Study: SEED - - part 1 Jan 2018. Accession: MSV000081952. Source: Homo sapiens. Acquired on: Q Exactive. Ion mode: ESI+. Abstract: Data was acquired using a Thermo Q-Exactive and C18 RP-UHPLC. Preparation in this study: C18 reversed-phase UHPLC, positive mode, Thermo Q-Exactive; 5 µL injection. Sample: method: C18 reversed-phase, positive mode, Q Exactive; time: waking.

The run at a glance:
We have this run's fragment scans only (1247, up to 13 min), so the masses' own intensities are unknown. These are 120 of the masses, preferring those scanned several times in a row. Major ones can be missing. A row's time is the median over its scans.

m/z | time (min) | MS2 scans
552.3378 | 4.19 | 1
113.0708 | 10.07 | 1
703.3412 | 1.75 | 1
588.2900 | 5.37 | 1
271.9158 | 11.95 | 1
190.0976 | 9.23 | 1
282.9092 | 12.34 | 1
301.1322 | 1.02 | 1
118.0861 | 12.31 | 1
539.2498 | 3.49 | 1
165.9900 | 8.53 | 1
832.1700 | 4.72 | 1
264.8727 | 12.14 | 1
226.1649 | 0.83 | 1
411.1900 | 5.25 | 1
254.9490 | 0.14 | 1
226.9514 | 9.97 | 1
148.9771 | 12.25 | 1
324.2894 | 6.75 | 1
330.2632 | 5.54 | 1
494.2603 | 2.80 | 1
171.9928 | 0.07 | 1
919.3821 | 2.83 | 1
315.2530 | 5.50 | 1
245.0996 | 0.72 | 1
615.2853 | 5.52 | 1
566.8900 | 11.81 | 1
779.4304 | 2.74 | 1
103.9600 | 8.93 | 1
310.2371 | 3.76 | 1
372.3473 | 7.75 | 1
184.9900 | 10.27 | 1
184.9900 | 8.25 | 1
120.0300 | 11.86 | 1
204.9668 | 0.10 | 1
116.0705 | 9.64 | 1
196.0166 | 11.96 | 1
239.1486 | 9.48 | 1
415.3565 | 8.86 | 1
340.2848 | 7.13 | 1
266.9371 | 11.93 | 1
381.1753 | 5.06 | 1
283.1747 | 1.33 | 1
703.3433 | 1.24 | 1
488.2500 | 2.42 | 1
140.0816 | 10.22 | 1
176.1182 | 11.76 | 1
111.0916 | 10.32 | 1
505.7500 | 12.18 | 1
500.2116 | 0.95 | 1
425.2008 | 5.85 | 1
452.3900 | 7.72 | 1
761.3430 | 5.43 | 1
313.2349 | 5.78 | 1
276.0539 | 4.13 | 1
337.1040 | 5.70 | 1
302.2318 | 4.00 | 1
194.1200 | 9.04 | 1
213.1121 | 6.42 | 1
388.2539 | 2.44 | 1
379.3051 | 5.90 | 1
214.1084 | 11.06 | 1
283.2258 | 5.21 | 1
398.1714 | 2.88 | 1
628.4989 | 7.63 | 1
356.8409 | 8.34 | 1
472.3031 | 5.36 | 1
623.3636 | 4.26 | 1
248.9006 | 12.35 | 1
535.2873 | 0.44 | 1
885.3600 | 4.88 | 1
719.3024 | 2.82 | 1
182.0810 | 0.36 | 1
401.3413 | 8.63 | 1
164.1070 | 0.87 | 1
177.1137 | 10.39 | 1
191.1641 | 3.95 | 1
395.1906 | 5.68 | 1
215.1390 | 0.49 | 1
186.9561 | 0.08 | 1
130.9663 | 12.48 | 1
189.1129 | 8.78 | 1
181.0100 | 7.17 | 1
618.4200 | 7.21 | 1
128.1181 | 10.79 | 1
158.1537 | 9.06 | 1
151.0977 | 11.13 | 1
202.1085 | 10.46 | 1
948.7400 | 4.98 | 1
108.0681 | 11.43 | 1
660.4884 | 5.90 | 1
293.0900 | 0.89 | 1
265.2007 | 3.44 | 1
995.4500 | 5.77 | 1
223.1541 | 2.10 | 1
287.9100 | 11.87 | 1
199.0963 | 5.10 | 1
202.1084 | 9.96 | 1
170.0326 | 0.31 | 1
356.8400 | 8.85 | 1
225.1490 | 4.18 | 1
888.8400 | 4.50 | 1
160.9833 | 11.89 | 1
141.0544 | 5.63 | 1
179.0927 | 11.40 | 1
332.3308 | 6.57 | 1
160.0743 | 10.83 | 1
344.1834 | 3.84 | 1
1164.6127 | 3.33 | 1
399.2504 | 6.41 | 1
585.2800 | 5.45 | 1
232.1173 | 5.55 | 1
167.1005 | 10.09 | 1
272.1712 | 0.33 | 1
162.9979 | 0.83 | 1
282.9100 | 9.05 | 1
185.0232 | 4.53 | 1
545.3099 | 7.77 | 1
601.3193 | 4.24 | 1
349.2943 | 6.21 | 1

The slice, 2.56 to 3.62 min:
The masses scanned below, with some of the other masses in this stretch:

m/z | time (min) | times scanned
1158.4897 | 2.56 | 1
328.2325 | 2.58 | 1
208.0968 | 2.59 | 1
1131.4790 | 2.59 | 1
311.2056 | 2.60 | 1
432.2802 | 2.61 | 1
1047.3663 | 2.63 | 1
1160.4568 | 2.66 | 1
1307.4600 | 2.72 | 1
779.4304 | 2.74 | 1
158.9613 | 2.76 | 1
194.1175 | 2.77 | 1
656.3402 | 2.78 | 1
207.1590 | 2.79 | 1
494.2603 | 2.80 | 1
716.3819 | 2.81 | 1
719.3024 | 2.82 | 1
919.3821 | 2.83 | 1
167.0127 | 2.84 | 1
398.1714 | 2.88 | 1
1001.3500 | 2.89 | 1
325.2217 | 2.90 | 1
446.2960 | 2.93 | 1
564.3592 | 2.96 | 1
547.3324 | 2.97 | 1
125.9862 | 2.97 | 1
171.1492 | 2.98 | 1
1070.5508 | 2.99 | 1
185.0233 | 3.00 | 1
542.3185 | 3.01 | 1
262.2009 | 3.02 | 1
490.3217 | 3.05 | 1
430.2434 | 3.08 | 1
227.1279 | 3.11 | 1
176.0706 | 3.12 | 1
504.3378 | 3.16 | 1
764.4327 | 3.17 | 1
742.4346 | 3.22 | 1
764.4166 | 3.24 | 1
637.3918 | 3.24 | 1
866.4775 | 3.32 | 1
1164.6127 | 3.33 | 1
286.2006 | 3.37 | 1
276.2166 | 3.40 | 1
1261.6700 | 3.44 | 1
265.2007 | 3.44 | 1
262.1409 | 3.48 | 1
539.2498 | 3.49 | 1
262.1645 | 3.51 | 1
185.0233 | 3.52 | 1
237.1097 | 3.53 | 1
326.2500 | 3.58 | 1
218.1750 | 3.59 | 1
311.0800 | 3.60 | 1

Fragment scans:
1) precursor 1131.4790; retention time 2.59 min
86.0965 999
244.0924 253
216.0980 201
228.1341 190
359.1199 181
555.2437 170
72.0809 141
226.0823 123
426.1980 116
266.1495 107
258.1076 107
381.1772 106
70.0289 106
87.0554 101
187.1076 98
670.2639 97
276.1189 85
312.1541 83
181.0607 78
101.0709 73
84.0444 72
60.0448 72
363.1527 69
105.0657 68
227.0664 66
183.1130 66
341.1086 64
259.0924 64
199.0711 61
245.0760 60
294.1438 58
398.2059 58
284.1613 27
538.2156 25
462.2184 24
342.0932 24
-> Low-mass fragments fit 105.0657 C3H9N2O2+, 101.0709 C4H9N2O+, 87.0554 C3H7N2O+, 86.0965 C5H12N+, 84.0444 C4H6NO+, 72.0809 C4H10N+, 70.0289 C3H4NO+, 60.0448 C2H6NO+. Commonly read as 86.0965 (leucine or isoleucine immonium), though other structures fit. No formula scored well. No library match.

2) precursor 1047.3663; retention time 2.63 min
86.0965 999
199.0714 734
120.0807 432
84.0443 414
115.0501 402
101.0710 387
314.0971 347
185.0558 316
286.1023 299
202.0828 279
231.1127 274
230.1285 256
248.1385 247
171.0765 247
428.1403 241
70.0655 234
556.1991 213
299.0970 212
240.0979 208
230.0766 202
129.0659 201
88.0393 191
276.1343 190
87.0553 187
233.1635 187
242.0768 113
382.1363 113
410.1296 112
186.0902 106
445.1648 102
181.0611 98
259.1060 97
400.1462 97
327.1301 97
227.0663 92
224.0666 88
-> Low-mass fragments fit 171.0765 C7H11N2O3+, 129.0659 C5H9N2O2+, 120.0807 C8H10N+, 115.0501 C4H7N2O2+, 101.0710 C4H9N2O+, 88.0393 C3H6NO2+, 87.0553 C3H7N2O+, 86.0965 C5H12N+, 84.0443 C4H6NO+, 70.0655 C4H8N+. Commonly read as 120.0807 (phenylalanine immonium), 86.0965 (leucine or isoleucine immonium), 84.0443 (glutamate or glutamine fragment), though other structures fit. No formula scored well. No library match.

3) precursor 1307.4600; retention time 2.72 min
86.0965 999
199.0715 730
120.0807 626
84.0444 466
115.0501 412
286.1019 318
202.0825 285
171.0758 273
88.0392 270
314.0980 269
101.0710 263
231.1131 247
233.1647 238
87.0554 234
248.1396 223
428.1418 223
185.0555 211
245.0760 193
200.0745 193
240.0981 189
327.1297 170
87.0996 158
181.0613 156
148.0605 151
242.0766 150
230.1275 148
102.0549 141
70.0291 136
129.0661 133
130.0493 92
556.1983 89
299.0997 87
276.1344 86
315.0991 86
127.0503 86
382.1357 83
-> Low-mass fragments fit 171.0758 C7H11N2O3+, 130.0493 C5H8NO3+, 129.0661 C5H9N2O2+, 127.0503 C5H7N2O2+, 120.0807 C8H10N+, 115.0501 C4H7N2O2+, 102.0549 C4H8NO2+, 101.0710 C4H9N2O+, 88.0392 C3H6NO2+, 87.0554 C3H7N2O+, 86.0965 C5H12N+, 84.0444 C4H6NO+, 70.0291 C3H4NO+. Commonly read as 120.0807 (phenylalanine immonium), 86.0965 (leucine or isoleucine immonium), 84.0444 (glutamate or glutamine fragment), though other structures fit. No formula scored well. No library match.

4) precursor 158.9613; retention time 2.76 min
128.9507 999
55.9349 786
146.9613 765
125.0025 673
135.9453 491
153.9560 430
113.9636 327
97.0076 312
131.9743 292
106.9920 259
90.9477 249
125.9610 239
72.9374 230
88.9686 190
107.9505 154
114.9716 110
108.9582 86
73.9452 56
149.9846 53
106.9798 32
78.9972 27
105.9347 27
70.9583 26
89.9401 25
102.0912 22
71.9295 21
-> Reads as salt cluster ion. Confidence 0.80.

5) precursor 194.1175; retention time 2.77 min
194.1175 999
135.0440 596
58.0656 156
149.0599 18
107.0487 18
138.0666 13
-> Tentatively (4-carboxyphenyl)methyl-trimethylazanium, C[N+](C)(C)Cc1ccc(C(=O)O)cc1 (C11H16NO2, [M]+). Confidence 0.58.
Peak formulas, by exact mass: 58.0656 C3H8N+ | 135.0440 C8H7O2+ | 194.1175 precursor
Ranked candidates for C11H16NO2 [M]+: (4-carboxyphenyl)methyl-trimethylazanium, C[N+](C)(C)Cc1ccc(C(=O)O)cc1 58% | (3-carboxyphenyl)methyl-trimethylazanium, C[N+](C)(C)Cc1cccc(C(=O)O)c1 6% | other 36%

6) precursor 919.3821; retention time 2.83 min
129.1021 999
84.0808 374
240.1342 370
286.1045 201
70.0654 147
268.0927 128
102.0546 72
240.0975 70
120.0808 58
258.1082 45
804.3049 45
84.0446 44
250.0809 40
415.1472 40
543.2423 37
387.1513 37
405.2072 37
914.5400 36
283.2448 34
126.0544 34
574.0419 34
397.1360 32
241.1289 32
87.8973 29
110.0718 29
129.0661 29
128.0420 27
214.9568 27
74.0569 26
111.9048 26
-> Ion formula probably C37H60N8O17P+. Confidence 0.61.
Peak formulas, by exact mass: 70.0654 C4H8N+ | 84.0446 C4H6NO+ | 84.0808 C5H10N+ | 102.0546 C4H8NO2+ | 120.0808 C8H10N+ | 129.1021 C6H13N2O+

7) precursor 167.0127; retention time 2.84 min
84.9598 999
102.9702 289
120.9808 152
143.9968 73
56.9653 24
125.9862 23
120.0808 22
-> Reads as inorganic or metal-containing ion. Confidence 0.80.

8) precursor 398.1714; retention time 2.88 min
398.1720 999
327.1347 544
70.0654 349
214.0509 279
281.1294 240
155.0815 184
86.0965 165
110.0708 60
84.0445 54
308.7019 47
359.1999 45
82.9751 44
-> Ion formula probably C16H29N3NaO5S+. Confidence 0.65.
Peak formulas, by exact mass: 70.0654 C4H8N+ | 84.0445 C4H6NO+ | 86.0965 C5H12N+ | 110.0708 C5H8N3+ | 155.0815 C7H11N2O2+ | 214.0509 C7H13NNaO3S+ | 281.1294 C12H22N2NaO2S+ | 327.1347 C13H24N2NaO4S+ | 398.1720 precursor

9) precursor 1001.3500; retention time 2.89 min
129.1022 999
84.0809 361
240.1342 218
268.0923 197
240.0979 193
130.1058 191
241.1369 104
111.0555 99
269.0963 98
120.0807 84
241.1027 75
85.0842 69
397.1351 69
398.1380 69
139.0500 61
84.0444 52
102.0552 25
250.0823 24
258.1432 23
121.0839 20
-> Low-mass fragments fit 139.0500 C6H7N2O2+, 129.1022 C6H13N2O+, 120.0807 C8H10N+, 111.0555 C5H7N2O+, 84.0809 C5H10N+, 84.0444 C4H6NO+. Commonly read as 84.0809 (lysine or pipecolate immonium), though other structures fit. No formula scored well. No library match.

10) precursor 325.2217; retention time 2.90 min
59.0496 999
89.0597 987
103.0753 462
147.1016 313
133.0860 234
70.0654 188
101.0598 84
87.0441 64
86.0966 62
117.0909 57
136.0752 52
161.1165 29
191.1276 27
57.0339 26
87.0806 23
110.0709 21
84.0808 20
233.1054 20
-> Low-mass fragments fit 147.1016 C7H15O3+, 133.0860 C6H13O3+, 117.0909 C6H13O2+, 103.0753 C5H11O2+, 101.0598 C5H9O2+, 89.0597 C4H9O2+, 87.0441 C4H7O2+, 86.0966 C5H12N+, 70.0654 C4H8N+, 59.0496 C3H7O+. Commonly read as 133.0860 (polyethylene glycol unit), 89.0597 (polyethylene glycol unit), 70.0654 (proline immonium), though other structures fit. No formula scored well. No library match.

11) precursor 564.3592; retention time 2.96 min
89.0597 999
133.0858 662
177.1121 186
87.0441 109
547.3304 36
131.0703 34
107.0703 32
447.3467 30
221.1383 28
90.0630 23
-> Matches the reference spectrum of dodecaethylene glycol. Formula C24H50O13, ion [M+NH4]+, structure OCCOCCOCCOCCOCCOCCOCCOCCOCCOCCOCCOCCO. Isomers are not excluded.
Peak formulas, by exact mass: 87.0441 C4H7O2+ | 89.0597 C4H9O2+ (*CCOCCO) | 131.0703 C6H11O3+ | 133.0858 C6H13O3+ (*CCOCCOCCO) | 177.1121 C8H17O4+ (*CCOCCOCCOCCO) | 221.1383 C10H21O5+ (*CCOCCOCCOCCOCCO) | 547.3304 C24H51O13+

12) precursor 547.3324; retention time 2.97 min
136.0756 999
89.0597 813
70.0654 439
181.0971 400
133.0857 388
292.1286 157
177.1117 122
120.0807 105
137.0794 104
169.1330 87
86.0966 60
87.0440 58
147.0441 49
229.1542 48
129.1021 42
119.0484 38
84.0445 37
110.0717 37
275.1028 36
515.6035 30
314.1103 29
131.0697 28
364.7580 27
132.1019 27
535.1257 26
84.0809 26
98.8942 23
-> Appears at about the same time as scan 11, and the two masses fit one molecule, C24H50O13, as [M+NH4]+ there and [M+H]+ here. From this scan alone: Low-mass fragments fit 136.0756 C8H10NO+, 120.0807 C8H10N+, 89.0597 C4H9O2+, 87.0440 C4H7O2+, 86.0966 C5H12N+, 70.0654 C4H8N+. Commonly read as 136.0756 (tyrosine immonium), 89.0597 (polyethylene glycol unit), 70.0654 (proline immonium), though other structures fit. No formula scored well. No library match.

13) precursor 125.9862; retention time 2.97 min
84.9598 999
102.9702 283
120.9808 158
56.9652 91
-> Likely calcium adduct ion: CaC3H4NO2+. Confidence 0.65.

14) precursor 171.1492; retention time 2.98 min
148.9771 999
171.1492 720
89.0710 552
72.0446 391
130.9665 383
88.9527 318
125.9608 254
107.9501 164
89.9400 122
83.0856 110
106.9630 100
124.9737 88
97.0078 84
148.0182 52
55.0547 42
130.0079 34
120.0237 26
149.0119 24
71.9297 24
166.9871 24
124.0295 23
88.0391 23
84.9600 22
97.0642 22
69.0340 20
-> Ion formula probably C9H19N2O+. Some main peaks are unassigned, so the spectrum may be mixed.

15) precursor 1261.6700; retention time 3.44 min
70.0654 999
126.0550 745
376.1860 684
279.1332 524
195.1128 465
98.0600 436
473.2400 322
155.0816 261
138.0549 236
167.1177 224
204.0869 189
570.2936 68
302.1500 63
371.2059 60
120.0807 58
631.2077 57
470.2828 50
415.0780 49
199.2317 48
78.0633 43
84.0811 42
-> Low-mass fragments fit 155.0816 C7H11N2O2+, 138.0549 C7H8NO2+, 126.0550 C6H8NO2+, 120.0807 C8H10N+, 98.0600 C5H8NO+, 70.0654 C4H8N+. Commonly read as 70.0654 (proline immonium), though other structures fit. No formula scored well. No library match.

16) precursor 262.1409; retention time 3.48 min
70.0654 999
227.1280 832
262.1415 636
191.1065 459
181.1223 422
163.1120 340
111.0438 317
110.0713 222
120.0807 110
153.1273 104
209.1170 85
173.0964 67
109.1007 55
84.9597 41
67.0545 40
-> Ion formula probably C13H21NNaO3+. This ion alone may not settle the call. Confidence 0.88.
Peak formulas, by exact mass: 70.0654 C4H8N+ | 109.1007 C8H13+ | 111.0438 C6H7O2+ | 120.0807 C8H10N+ | 153.1273 C10H17O+ | 163.1120 C11H15O+ | 173.0964 C12H13O+ | 181.1223 C11H17O2+ | 191.1065 C12H15O2+ | 209.1170 C12H17O3+ | 262.1415 precursor

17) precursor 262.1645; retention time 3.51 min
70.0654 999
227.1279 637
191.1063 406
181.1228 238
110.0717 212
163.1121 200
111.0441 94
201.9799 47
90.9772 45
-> Composition C12H24NO5+; not identified further. A better scan would help confirm this. Confidence 0.98.
Peak formulas, by exact mass: 111.0441 C6H7O2+ | 163.1121 C11H15O+ | 181.1228 C11H17O2+ | 191.1063 C12H15O2+ | 227.1279 C12H19O4+

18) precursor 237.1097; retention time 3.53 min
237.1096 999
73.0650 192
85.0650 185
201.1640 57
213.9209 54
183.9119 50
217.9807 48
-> Ion C11H18NaO4+, likely [M+Na]+ of C11H18O4; structure open. This ion alone may not settle the call. Confidence 0.92.
Peak formulas, by exact mass: 73.0650 C4H9O+ | 85.0650 C5H9O+ | 237.1096 precursor

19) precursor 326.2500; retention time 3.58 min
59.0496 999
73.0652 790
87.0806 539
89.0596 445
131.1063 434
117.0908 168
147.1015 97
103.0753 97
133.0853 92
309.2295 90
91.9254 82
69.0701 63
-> Low-mass fragments fit 103.0753 C5H11O2+, 89.0596 C4H9O2+, 87.0806 C5H11O+, 73.0652 C4H9O+, 69.0701 C5H9+, 59.0496 C3H7O+. Commonly read as 89.0596 (polyethylene glycol unit), though other structures fit. No formula scored well. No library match.

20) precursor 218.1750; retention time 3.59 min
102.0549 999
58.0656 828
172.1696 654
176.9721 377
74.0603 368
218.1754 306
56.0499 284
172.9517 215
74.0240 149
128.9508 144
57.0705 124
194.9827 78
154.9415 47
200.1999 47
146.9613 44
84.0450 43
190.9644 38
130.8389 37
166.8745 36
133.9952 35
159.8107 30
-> Tentatively 2-amino-4-heptoxybutanoic acid, CCCCCCCOCCC(N)C(=O)O (C11H23NO3, [M+H]+). Confidence 0.64. Likely class: Carboxylic acids and derivatives.
Peak formulas, by exact mass: 56.0499 C3H6N+ | 57.0705 C4H9+ | 58.0656 C3H8N+ | 74.0240 C2H4NO2+ | 74.0603 C3H8NO+ | 84.0450 C4H6NO+ | 102.0549 C4H8NO2+ | 172.1696 C10H22NO+ | 218.1754 precursor
Ranked candidates for C11H23NO3 [M+H]+: 2-amino-4-heptoxybutanoic acid, CCCCCCCOCCC(N)C(=O)O 64% | other 36%

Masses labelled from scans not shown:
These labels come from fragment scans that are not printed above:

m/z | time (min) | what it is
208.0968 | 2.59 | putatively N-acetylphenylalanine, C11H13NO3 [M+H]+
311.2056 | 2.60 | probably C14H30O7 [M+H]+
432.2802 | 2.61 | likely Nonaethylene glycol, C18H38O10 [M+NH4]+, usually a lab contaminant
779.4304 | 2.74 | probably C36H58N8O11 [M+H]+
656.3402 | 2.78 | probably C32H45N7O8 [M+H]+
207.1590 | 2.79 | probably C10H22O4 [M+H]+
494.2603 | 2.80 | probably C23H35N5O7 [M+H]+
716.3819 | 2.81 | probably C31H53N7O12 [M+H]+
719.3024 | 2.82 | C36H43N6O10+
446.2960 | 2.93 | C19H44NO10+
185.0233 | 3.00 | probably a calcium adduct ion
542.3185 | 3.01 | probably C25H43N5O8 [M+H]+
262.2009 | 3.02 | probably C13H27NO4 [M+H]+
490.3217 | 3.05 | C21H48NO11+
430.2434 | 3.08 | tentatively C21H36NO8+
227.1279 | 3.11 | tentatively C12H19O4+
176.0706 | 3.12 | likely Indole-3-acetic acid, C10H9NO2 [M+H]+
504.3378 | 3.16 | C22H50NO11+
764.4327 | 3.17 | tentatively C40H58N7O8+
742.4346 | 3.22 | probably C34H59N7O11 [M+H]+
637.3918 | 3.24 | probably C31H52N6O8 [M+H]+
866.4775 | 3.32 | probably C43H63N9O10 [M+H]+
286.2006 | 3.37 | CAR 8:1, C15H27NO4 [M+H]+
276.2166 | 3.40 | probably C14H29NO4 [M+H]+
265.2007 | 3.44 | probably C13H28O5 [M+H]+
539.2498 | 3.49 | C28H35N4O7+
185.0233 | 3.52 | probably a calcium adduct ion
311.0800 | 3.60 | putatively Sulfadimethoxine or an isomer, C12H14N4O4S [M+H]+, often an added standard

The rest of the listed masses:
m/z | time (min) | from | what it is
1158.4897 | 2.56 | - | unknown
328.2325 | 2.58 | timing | probably [M+NH4]+ of the molecule that gives 311.2056 (C14H30O7)
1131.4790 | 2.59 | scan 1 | unknown
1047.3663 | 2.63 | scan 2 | unknown
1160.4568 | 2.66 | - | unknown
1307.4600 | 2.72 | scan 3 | unknown
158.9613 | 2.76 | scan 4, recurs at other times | probably a salt cluster ion (perhaps background, or a peak's tail)
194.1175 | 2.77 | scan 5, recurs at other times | tentatively (4-carboxyphenyl)methyl-trimethylazanium, C11H16NO2 [M]+, usually a lab contaminant (perhaps background, or a peak's tail)
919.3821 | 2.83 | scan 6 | tentatively C37H60N8O17P+
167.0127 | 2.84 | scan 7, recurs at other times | probably an inorganic or metal-containing ion (perhaps background, or a peak's tail)
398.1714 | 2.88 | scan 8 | tentatively C16H29N3NaO5S+
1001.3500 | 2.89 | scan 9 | unknown
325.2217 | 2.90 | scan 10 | unknown
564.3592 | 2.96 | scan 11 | putatively dodecaethylene glycol, C24H50O13 [M+NH4]+, usually a lab contaminant
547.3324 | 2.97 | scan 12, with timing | probably [M+H]+ of the molecule that gives 564.3592 (putatively dodecaethylene glycol), usually a lab contaminant
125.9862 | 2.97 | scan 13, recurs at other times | probably a calcium adduct ion (perhaps background, or a peak's tail)
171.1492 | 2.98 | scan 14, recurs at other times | tentatively C9H19N2O+ (the spectrum may be mixed) (perhaps background, or a peak's tail)
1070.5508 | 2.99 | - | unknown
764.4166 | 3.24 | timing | probably [M+Na]+ of the molecule that gives 742.4346 (C34H59N7O11)
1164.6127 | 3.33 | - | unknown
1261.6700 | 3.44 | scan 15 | unknown
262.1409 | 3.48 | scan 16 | tentatively C13H21NNaO3+
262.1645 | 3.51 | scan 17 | probably C12H24NO5+
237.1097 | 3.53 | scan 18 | probably C11H18O4 [M+Na]+
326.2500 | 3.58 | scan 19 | unknown
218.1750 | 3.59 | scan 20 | tentatively 2-amino-4-heptoxybutanoic acid, C11H23NO3 [M+H]+

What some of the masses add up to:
- At 2.60 min, 2 masses probably come from one molecule, C14H30O7: 311.2056 [M+H]+ and 328.2325 [M+NH4]+.
- At 2.96 min, 2 masses probably come from one molecule, putatively dodecaethylene glycol (C24H50O13), usually a lab contaminant: 564.3592 [M+NH4]+ and 547.3324 [M+H]+.
- At 3.22 min, 2 masses probably come from one molecule, C34H59N7O11: 742.4346 [M+H]+ and 764.4166 [M+Na]+.